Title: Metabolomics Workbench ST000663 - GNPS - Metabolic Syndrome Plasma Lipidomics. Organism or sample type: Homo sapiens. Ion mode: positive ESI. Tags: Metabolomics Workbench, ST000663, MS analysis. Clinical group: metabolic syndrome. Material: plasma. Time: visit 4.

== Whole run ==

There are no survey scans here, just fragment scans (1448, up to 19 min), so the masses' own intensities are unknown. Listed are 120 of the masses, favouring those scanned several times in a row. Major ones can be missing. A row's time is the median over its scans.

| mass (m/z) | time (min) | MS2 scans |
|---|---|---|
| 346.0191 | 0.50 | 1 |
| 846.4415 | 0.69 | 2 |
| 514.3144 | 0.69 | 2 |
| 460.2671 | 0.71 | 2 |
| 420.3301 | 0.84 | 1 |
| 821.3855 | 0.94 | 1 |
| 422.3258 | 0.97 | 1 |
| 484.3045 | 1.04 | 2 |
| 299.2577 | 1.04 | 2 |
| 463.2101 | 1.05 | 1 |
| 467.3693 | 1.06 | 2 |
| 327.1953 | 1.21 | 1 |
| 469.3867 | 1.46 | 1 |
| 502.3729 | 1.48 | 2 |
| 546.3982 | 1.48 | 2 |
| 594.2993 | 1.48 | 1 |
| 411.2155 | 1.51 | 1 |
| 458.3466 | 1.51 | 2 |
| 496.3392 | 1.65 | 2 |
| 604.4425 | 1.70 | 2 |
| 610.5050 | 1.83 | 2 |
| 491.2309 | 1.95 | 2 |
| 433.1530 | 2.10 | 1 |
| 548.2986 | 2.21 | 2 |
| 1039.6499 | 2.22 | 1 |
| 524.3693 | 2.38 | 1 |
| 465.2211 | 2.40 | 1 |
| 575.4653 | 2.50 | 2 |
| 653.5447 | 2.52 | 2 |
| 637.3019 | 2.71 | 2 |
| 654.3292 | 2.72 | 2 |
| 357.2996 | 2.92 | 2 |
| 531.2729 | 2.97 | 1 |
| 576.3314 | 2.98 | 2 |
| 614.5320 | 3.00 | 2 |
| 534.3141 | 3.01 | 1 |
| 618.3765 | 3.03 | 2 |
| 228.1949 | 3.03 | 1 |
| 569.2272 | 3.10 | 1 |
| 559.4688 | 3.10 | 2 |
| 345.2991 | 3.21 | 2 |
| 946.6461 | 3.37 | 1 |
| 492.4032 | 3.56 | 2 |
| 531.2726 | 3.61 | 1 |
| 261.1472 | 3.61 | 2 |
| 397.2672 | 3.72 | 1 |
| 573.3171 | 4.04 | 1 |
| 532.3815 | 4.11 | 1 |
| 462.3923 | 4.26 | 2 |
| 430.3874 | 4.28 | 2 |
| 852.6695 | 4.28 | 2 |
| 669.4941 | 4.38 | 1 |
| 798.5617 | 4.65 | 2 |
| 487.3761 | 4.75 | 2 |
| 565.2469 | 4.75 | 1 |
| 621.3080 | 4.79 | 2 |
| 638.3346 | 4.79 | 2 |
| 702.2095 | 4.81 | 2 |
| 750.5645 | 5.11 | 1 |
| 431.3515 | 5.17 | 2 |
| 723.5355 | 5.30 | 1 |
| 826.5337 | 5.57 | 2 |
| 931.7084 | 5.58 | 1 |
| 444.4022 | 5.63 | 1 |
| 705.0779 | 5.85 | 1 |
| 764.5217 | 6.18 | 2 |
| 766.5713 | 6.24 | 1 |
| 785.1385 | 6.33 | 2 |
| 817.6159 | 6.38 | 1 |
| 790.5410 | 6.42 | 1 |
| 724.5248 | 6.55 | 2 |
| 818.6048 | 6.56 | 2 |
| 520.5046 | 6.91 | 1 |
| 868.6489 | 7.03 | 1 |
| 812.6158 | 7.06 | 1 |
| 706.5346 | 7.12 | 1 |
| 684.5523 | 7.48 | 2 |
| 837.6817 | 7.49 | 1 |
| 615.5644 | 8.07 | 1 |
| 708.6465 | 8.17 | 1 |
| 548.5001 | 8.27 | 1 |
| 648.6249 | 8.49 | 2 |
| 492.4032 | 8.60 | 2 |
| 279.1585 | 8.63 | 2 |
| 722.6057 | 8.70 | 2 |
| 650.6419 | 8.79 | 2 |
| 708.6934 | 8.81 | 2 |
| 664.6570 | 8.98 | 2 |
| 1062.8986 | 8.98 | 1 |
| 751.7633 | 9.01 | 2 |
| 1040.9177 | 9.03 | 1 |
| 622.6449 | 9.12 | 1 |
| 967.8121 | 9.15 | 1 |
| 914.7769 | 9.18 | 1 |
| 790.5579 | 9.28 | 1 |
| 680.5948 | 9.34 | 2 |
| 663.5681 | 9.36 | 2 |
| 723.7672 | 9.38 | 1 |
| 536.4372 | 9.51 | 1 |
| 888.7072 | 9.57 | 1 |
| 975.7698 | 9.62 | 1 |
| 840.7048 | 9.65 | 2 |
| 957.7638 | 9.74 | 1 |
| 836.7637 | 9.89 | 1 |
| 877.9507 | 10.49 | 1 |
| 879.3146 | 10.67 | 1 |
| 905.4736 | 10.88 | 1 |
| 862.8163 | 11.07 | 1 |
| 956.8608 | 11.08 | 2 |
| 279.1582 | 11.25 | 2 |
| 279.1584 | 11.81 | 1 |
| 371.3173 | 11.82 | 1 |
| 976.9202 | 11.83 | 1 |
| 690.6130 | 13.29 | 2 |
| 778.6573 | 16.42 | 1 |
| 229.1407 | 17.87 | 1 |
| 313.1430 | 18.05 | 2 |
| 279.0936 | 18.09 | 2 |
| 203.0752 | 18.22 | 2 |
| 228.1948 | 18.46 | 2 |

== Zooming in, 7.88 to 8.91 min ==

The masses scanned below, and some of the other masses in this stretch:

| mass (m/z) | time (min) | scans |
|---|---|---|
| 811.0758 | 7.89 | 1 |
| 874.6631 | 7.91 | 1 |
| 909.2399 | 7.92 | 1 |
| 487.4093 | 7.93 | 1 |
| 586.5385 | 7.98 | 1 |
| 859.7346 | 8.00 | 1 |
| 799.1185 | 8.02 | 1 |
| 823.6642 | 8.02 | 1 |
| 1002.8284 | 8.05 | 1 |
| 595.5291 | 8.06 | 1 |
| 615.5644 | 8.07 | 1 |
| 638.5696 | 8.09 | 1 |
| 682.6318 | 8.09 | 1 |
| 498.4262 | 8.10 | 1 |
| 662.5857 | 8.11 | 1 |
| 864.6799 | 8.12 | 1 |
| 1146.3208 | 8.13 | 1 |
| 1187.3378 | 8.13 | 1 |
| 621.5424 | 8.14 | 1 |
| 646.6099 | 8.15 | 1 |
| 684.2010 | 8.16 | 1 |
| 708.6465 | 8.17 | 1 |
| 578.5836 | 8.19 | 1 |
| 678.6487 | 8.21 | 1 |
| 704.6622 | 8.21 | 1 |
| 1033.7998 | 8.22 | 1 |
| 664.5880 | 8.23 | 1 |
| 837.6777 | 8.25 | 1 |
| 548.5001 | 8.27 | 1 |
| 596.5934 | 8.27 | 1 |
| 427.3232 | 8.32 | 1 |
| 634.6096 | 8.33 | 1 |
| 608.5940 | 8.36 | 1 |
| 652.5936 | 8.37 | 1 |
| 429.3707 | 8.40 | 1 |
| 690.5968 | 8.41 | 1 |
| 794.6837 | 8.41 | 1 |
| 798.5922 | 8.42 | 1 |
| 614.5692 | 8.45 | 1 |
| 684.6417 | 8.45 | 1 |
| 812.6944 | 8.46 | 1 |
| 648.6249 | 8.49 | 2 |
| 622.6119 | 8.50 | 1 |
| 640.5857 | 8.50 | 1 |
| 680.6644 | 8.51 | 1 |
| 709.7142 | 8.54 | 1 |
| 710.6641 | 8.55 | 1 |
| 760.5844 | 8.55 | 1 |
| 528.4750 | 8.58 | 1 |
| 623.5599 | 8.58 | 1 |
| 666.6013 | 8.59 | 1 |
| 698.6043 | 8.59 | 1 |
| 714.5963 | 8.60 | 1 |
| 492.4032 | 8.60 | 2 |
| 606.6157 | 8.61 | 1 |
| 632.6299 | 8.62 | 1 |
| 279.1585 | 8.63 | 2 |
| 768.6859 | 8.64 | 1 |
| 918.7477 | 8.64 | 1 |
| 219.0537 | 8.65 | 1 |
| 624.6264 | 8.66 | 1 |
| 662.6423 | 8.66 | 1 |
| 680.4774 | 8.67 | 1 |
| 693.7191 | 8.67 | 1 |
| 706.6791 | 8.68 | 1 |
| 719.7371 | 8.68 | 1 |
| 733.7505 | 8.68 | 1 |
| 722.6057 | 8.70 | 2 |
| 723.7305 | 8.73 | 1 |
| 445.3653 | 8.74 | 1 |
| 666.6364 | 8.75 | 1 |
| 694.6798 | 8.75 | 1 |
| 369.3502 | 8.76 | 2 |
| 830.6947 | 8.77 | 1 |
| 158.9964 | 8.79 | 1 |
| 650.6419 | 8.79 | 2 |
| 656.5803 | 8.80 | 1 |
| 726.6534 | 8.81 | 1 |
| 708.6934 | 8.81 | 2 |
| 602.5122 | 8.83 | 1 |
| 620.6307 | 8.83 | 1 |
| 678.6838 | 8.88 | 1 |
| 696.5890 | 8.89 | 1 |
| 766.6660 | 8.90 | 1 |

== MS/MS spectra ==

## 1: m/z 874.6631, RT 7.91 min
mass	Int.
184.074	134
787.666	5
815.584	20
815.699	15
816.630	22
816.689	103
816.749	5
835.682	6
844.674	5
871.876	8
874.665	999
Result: [M+H]+ of PC O-44:7, C52H92NO7P (rule-based lipid annotation). Only the total of carbons and double bonds is known.
Peaks: m/z 874.665 C52H93NO7P+ precursor | m/z 816.630 C49H87NO6P+ (C3H6O lost) | m/z 184.074 C5H15NO4P+

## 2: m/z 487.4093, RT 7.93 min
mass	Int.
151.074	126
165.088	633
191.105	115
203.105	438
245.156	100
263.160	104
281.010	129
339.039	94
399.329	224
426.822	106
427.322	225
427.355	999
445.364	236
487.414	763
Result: Mass differences fit C3H6 to 445.364. No formula scored well. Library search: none.

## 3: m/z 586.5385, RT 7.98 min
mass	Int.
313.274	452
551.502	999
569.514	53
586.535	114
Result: C35H72NO5+; most likely C35H68O5 as [M+NH4]+. No structure assigned. Class: Glycerolipids.
Peaks: m/z 586.535 C35H72NO5+ precursor | m/z 569.514 C35H69O5+ (NH3 lost) | m/z 551.502 C35H67O4+ (H2O + NH3 lost) | m/z 313.274 C19H37O3+

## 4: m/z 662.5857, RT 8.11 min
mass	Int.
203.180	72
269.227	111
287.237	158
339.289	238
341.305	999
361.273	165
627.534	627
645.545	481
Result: Tentative composition C45H76NO2+. The call may need more than this one scan.

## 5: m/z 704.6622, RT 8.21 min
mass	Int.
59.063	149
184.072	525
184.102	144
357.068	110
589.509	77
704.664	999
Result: Tentative formulas, best first: C47H87NNaO+, score 0.18. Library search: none.

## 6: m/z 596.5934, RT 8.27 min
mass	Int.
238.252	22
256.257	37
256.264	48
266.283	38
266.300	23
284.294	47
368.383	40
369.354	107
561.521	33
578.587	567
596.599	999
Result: Mass differences fit H2O to 578.587. Tentative formulas, best first: C38H78NO3+, score 0.49. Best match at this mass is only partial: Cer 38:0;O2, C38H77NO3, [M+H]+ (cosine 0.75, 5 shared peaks).

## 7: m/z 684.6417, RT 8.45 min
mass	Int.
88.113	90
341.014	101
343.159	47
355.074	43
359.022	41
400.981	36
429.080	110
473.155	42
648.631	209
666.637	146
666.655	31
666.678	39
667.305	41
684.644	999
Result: Mass differences fit H2O to 666.637. Low-mass fragments fit 88.113 C5H14N+. No formula scored well. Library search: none.

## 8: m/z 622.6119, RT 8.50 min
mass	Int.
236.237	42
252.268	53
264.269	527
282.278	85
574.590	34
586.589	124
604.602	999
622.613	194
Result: Cer 18:1;O2/22:0, C40H79NO3, [M+H]+; ceramide by its class-specific fragments. Double-bond positions are not determined.
Peaks: m/z 622.613 C40H80NO3+ precursor | m/z 604.602 C40H78NO2+ (H2O lost) | m/z 282.278 C18H36NO+ | m/z 264.269 C18H34N+ | m/z 252.268 C17H34N+ | m/z 236.237 C16H30N+

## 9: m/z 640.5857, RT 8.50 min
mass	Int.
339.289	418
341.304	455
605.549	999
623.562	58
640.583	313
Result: Level 3: DG 18:0_18:1 | C39H74O5 | [M+NH4]+. Double-bond positions are not determined.
Peaks: m/z 640.583 C39H78NO5+ precursor | m/z 623.562 C39H75O5+ (NH3 lost) | m/z 605.549 C39H73O4+ (H2O + NH3 lost) | m/z 341.304 C21H41O3+ | m/z 339.289 C21H39O3+

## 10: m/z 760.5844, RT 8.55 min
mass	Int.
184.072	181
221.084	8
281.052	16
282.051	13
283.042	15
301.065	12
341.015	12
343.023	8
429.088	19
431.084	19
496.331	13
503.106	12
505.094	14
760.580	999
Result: phosphatidylcholine; PC 34:1; C42H82NO8P; [M+H]+. Sum composition; the individual chains are not resolved.

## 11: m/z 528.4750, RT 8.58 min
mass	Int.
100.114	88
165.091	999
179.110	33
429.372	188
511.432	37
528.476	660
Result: Tentative composition C35H62NO2+. Class: Prenol lipids.
Peaks: m/z 528.476 C35H62NO2+ precursor | m/z 429.372 C29H49O2+ (C6H13N lost) | m/z 165.091 C10H13O2+

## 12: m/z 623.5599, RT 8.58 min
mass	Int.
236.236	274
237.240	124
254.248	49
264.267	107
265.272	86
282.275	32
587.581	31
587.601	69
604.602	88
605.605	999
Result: Elutes with scan 9, and together they fit one molecule, C39H74O5, as [M+NH4]+ there and [M+H]+ here. That would make the ion C39H75O5+.

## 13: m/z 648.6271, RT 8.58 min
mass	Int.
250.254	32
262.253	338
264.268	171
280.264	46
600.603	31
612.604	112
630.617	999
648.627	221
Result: Composition C42H82NO3+; not identified further. Class: Sphingolipids.
Peaks: m/z 648.627 C42H82NO3+ precursor | m/z 630.617 C42H80NO2+ (H2O lost) | m/z 280.264 C18H34NO+ | m/z 264.268 C18H34N+ | m/z 262.253 C18H32N+

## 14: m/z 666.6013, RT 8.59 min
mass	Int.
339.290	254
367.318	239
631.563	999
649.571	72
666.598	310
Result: Level 3: DG 18:1_20:1 | C41H76O5 | [M+NH4]+. Chain lengths come from the fragments; sn-positions and double-bond positions are open.
Peaks: m/z 666.598 C41H80NO5+ precursor | m/z 631.563 C41H75O4+ (H2O + NH3 lost) | m/z 339.290 C21H39O3+

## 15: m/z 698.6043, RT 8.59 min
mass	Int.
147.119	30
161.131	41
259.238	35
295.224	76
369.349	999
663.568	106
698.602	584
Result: Mass differences fit H2O + NH3 to 663.568. Tentative formulas, best first: C40H80N3O6+, score 0.21. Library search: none.

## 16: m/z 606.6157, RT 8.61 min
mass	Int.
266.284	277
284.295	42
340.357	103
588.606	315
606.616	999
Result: Composition C40H80NO2+; not identified further.
Peaks: m/z 606.616 C40H80NO2+ precursor | m/z 588.606 C40H78NO+ (H2O lost) | m/z 340.357 C22H46NO+ | m/z 284.295 C18H38NO+ | m/z 266.284 C18H36N+

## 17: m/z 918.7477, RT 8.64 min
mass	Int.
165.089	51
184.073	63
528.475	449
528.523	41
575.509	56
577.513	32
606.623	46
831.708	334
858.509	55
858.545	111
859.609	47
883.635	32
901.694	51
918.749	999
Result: Tentative composition C59H100NO6+. A better scan would help confirm this.

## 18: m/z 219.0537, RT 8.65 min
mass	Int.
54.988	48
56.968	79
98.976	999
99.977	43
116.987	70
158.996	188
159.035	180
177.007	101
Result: Likely metal adduct ion.

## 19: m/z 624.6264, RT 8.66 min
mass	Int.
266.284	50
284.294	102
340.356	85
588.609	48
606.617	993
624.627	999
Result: C40H81NO3, seen as [M+H]+: Cer 40:0;O2.
Peaks: m/z 624.627 C40H82NO3+ precursor | m/z 606.617 C40H80NO2+ (H2O lost) | m/z 588.609 C40H78NO+ (2 H2O lost) | m/z 340.356 C22H46NO+ | m/z 284.294 C18H38NO+ | m/z 266.284 C18H36N+

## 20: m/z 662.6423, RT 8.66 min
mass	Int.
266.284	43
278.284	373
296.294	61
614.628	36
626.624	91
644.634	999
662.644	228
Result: A weak lead: Cer 43:2;O2, C43H83NO3, [M+H]+.
Peaks: m/z 662.644 C43H84NO3+ precursor | m/z 644.634 C43H82NO2+ (H2O lost) | m/z 626.624 C43H80NO+ (2 H2O lost) | m/z 296.294 C19H38NO+ | m/z 278.284 C19H36N+ | m/z 266.284 C18H36N+

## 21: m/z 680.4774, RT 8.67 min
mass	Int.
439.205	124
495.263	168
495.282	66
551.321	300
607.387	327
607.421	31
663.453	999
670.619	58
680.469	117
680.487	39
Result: Tentative composition C42H67NO4P+. The call may need more than this one scan.
Peaks: m/z 680.487 C42H67NO4P+ precursor | m/z 663.453 C42H64O4P+ (NH3 lost) | m/z 495.263 C30H40O4P+ | m/z 439.205 C26H32O4P+
Ranked candidates for C42H63O4P [M+NH4]+: Tris(2,4-di-tert-butylphenyl)phosphate, CC(C)(C)c1ccc(OP(=O)(Oc2ccc(C(C)(C)C)cc2C(C)(C)C)Oc2ccc(C(C)(C)C)cc2C(C)(C)C)c(C(C)(C)C)c1, p=43% | other, p=57%

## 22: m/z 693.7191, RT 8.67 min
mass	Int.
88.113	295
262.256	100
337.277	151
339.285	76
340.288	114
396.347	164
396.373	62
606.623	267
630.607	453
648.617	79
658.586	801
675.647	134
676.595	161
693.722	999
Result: Likely inorganic or metal-containing ion. A better scan would help confirm this.

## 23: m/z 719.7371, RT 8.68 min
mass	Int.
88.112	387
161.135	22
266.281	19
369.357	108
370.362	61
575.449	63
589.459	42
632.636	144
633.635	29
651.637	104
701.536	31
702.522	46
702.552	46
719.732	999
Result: Low-mass fragments fit 88.112 C5H14N+. Tentative formulas, best first: C47H95N2O2+, score 0.32. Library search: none.

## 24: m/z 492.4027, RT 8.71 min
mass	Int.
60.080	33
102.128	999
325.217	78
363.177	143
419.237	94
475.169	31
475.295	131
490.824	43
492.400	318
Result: Low-mass fragments fit 102.128 C6H16N+. Tentative formulas, best first: C30H54NO4+, score 0.17. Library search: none.

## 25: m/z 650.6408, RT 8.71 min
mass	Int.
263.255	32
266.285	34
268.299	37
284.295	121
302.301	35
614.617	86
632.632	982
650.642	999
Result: Composition C42H84NO3+; not identified further. Class: Sphingolipids.
Peaks: m/z 650.642 C42H84NO3+ precursor | m/z 632.632 C42H82NO2+ (H2O lost) | m/z 284.295 C18H38NO+

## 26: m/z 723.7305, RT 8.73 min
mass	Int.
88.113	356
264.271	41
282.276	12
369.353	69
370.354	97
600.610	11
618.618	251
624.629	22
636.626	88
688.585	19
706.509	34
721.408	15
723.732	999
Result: Low-mass fragments fit 88.113 C5H14N+. Tentative formulas, best first: C46H95N2O3+, score 0.38. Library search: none.

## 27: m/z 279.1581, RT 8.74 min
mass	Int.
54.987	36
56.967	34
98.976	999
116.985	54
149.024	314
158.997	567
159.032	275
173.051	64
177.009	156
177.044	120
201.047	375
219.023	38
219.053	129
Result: Reads as calcium adduct ion (CaC10H27N2O4+).

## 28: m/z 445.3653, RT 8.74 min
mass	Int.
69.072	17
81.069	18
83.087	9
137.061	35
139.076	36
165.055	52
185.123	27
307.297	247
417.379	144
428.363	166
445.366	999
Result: Tentative composition C29H49O3+. The call may need more than this one scan.

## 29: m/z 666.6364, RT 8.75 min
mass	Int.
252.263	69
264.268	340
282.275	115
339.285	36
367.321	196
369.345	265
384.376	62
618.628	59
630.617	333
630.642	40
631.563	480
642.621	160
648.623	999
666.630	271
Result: Tentative composition C42H84NO4+. A better scan would help confirm this.

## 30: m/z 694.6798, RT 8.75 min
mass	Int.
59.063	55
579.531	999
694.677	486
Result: Likely inorganic or metal-containing ion.

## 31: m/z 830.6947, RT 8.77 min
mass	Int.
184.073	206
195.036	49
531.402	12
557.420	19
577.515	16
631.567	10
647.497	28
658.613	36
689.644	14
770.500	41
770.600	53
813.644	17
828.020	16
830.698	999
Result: Lipid: PC O-40:1 (C48H96NO7P, [M+H]+). Sum composition; the individual chains are not resolved.
Peaks: m/z 830.698 C48H97NO7P+ precursor | m/z 689.644 C45H85O4+ | m/z 184.073 C5H15NO4P+

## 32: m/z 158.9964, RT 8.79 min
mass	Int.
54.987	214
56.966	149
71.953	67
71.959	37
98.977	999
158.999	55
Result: Likely inorganic or metal-containing ion.

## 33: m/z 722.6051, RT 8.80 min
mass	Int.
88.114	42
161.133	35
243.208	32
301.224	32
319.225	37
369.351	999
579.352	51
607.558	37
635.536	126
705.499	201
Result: Likely the lipid CE 20:4;O2 (C47H76O4, [M+NH4]+).
Peaks: m/z 369.351 C27H45+

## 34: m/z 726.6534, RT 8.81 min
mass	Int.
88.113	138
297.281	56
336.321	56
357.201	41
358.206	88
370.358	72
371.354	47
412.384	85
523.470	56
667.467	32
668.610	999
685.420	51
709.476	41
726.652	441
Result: Tentative composition C44H88NO6+. A better scan would help confirm this.

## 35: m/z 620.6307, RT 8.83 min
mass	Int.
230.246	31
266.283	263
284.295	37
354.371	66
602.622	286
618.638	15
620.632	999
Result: Composition C41H82NO2+; not identified further.
Peaks: m/z 620.632 C41H82NO2+ precursor | m/z 602.622 C41H80NO+ (H2O lost) | m/z 354.371 C23H48NO+ | m/z 284.295 C18H38NO+ | m/z 266.283 C18H36N+

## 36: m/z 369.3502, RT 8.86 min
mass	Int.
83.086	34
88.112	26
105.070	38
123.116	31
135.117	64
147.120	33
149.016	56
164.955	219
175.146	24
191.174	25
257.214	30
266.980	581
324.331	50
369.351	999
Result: Composition C27H45+; not identified further. A better scan would help confirm this.

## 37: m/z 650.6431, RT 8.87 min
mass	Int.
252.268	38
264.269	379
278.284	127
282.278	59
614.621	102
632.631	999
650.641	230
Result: Level 3: Cer 42:1;O2 | C42H83NO3 | [M+H]+. Only the total of carbons and double bonds is known.
Peaks: m/z 650.641 C42H84NO3+ precursor | m/z 632.631 C42H82NO2+ (H2O lost) | m/z 614.621 C42H80NO+ (2 H2O lost) | m/z 282.278 C18H36NO+ | m/z 278.284 C19H36N+ | m/z 264.269 C18H34N+

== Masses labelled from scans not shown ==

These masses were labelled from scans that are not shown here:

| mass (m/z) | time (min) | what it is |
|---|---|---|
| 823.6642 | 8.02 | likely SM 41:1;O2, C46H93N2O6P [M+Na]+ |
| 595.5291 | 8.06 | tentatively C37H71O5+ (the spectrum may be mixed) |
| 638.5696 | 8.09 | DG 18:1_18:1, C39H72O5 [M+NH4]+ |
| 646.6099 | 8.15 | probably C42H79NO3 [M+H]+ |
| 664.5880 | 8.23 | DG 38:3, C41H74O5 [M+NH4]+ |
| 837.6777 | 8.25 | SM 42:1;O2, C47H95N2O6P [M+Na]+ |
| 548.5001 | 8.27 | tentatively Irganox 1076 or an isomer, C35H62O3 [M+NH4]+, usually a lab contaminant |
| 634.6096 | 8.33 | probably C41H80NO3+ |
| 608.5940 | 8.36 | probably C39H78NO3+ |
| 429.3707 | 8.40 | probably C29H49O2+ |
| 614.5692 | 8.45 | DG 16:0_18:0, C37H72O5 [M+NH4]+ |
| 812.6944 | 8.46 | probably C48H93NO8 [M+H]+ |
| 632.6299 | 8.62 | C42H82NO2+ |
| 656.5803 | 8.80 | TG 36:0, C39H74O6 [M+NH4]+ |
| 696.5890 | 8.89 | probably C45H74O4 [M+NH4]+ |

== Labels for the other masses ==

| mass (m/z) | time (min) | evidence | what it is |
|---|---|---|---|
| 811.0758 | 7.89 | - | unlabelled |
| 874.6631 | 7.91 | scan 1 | PC O-44:7, C52H92NO7P [M+H]+ |
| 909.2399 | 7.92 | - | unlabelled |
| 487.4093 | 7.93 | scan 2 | unlabelled |
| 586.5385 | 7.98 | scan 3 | probably C35H68O5 [M+NH4]+ |
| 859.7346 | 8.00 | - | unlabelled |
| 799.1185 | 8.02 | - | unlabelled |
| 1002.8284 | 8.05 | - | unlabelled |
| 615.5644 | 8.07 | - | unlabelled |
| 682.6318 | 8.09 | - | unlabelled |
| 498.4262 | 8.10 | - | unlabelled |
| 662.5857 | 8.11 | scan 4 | tentatively C45H76NO2+ |
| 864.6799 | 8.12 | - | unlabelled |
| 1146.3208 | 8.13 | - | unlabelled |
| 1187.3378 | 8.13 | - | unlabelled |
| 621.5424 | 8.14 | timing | probably [M+H]+ of the molecule that gives 638.5696 (DG 18:1_18:1) |
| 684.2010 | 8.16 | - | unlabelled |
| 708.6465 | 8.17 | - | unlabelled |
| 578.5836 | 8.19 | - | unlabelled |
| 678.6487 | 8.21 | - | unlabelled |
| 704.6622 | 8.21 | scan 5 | unlabelled |
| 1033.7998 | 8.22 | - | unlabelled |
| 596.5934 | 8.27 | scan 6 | unlabelled |
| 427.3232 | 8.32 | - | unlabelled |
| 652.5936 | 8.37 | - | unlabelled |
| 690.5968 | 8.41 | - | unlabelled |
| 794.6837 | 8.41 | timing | probably [M+H-H2O]+ of the molecule that gives 812.6944 (C48H93NO8) |
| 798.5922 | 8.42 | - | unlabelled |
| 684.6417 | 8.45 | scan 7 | unlabelled |
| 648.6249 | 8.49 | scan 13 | C42H82NO3+ |
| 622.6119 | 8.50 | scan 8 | Cer 18:1;O2/22:0, C40H79NO3 [M+H]+ |
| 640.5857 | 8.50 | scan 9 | DG 18:0_18:1, C39H74O5 [M+NH4]+ |
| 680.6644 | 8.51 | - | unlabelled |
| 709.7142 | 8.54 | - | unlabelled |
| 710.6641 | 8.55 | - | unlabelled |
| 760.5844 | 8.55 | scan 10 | PC 34:1, C42H82NO8P [M+H]+ |
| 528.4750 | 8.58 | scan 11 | tentatively C35H62NO2+ |
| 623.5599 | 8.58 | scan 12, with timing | probably [M+H]+ of the molecule that gives 640.5857 (DG 18:0_18:1) |
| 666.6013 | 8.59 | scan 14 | DG 18:1_20:1, C41H76O5 [M+NH4]+ |
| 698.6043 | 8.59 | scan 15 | unlabelled |
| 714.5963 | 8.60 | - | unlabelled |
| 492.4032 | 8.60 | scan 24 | unlabelled |
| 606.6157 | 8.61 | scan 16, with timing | probably [M+H-H2O]+ of the molecule that gives 624.6264 (putatively Cer 40:0;O2) |
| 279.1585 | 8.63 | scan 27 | probably a calcium adduct ion |
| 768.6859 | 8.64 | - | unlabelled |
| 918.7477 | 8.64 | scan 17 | tentatively C59H100NO6+ |
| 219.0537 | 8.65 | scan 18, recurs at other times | probably a metal adduct ion (perhaps background, or a peak's tail) |
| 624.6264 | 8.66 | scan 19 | putatively Cer 40:0;O2, C40H81NO3 [M+H]+ |
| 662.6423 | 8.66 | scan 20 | tentatively Cer 43:2;O2, C43H83NO3 [M+H]+ |
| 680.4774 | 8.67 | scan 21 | tentatively C42H67NO4P+ |
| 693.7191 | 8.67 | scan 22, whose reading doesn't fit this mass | unlabelled |
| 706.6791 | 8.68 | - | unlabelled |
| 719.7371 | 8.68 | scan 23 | unlabelled |
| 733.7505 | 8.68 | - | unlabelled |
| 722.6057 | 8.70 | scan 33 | likely CE 20:4;O2, C47H76O4 [M+NH4]+ |
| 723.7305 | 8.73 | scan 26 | unlabelled |
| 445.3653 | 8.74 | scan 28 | tentatively C29H49O3+ |
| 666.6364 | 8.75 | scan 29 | tentatively C42H84NO4+ |
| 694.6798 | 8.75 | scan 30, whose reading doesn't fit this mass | unlabelled |
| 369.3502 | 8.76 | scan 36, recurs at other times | probably C27H45+ (perhaps background, or a peak's tail) |
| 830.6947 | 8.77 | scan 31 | PC O-40:1, C48H96NO7P [M+H]+ |
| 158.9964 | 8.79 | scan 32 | probably an inorganic or metal-containing ion |
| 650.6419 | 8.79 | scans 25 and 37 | Cer 42:1;O2, C42H83NO3 [M+H]+ |
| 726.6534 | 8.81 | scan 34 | tentatively C44H88NO6+ |
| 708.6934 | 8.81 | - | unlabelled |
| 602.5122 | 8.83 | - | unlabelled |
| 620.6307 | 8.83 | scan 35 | C41H82NO2+ |
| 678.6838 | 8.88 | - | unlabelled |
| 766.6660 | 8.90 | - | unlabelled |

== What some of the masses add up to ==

- At 8.09 min, 2 masses probably come from one molecule, DG 18:1_18:1 (C39H72O5): 638.5696 [M+NH4]+ and 621.5424 [M+H]+.
- At 8.46 min, 2 masses probably come from one molecule, C48H93NO8: 812.6944 [M+H]+ and 794.6837 [M+H-H2O]+.
- At 8.50 min, 2 masses probably come from one molecule, DG 18:0_18:1 (C39H74O5): 640.5857 [M+NH4]+ and 623.5599 [M+H]+.
- At 8.66 min, 2 masses probably come from one molecule, putatively Cer 40:0;O2 (C40H81NO3): 624.6264 [M+H]+ and 606.6157 [M+H-H2O]+.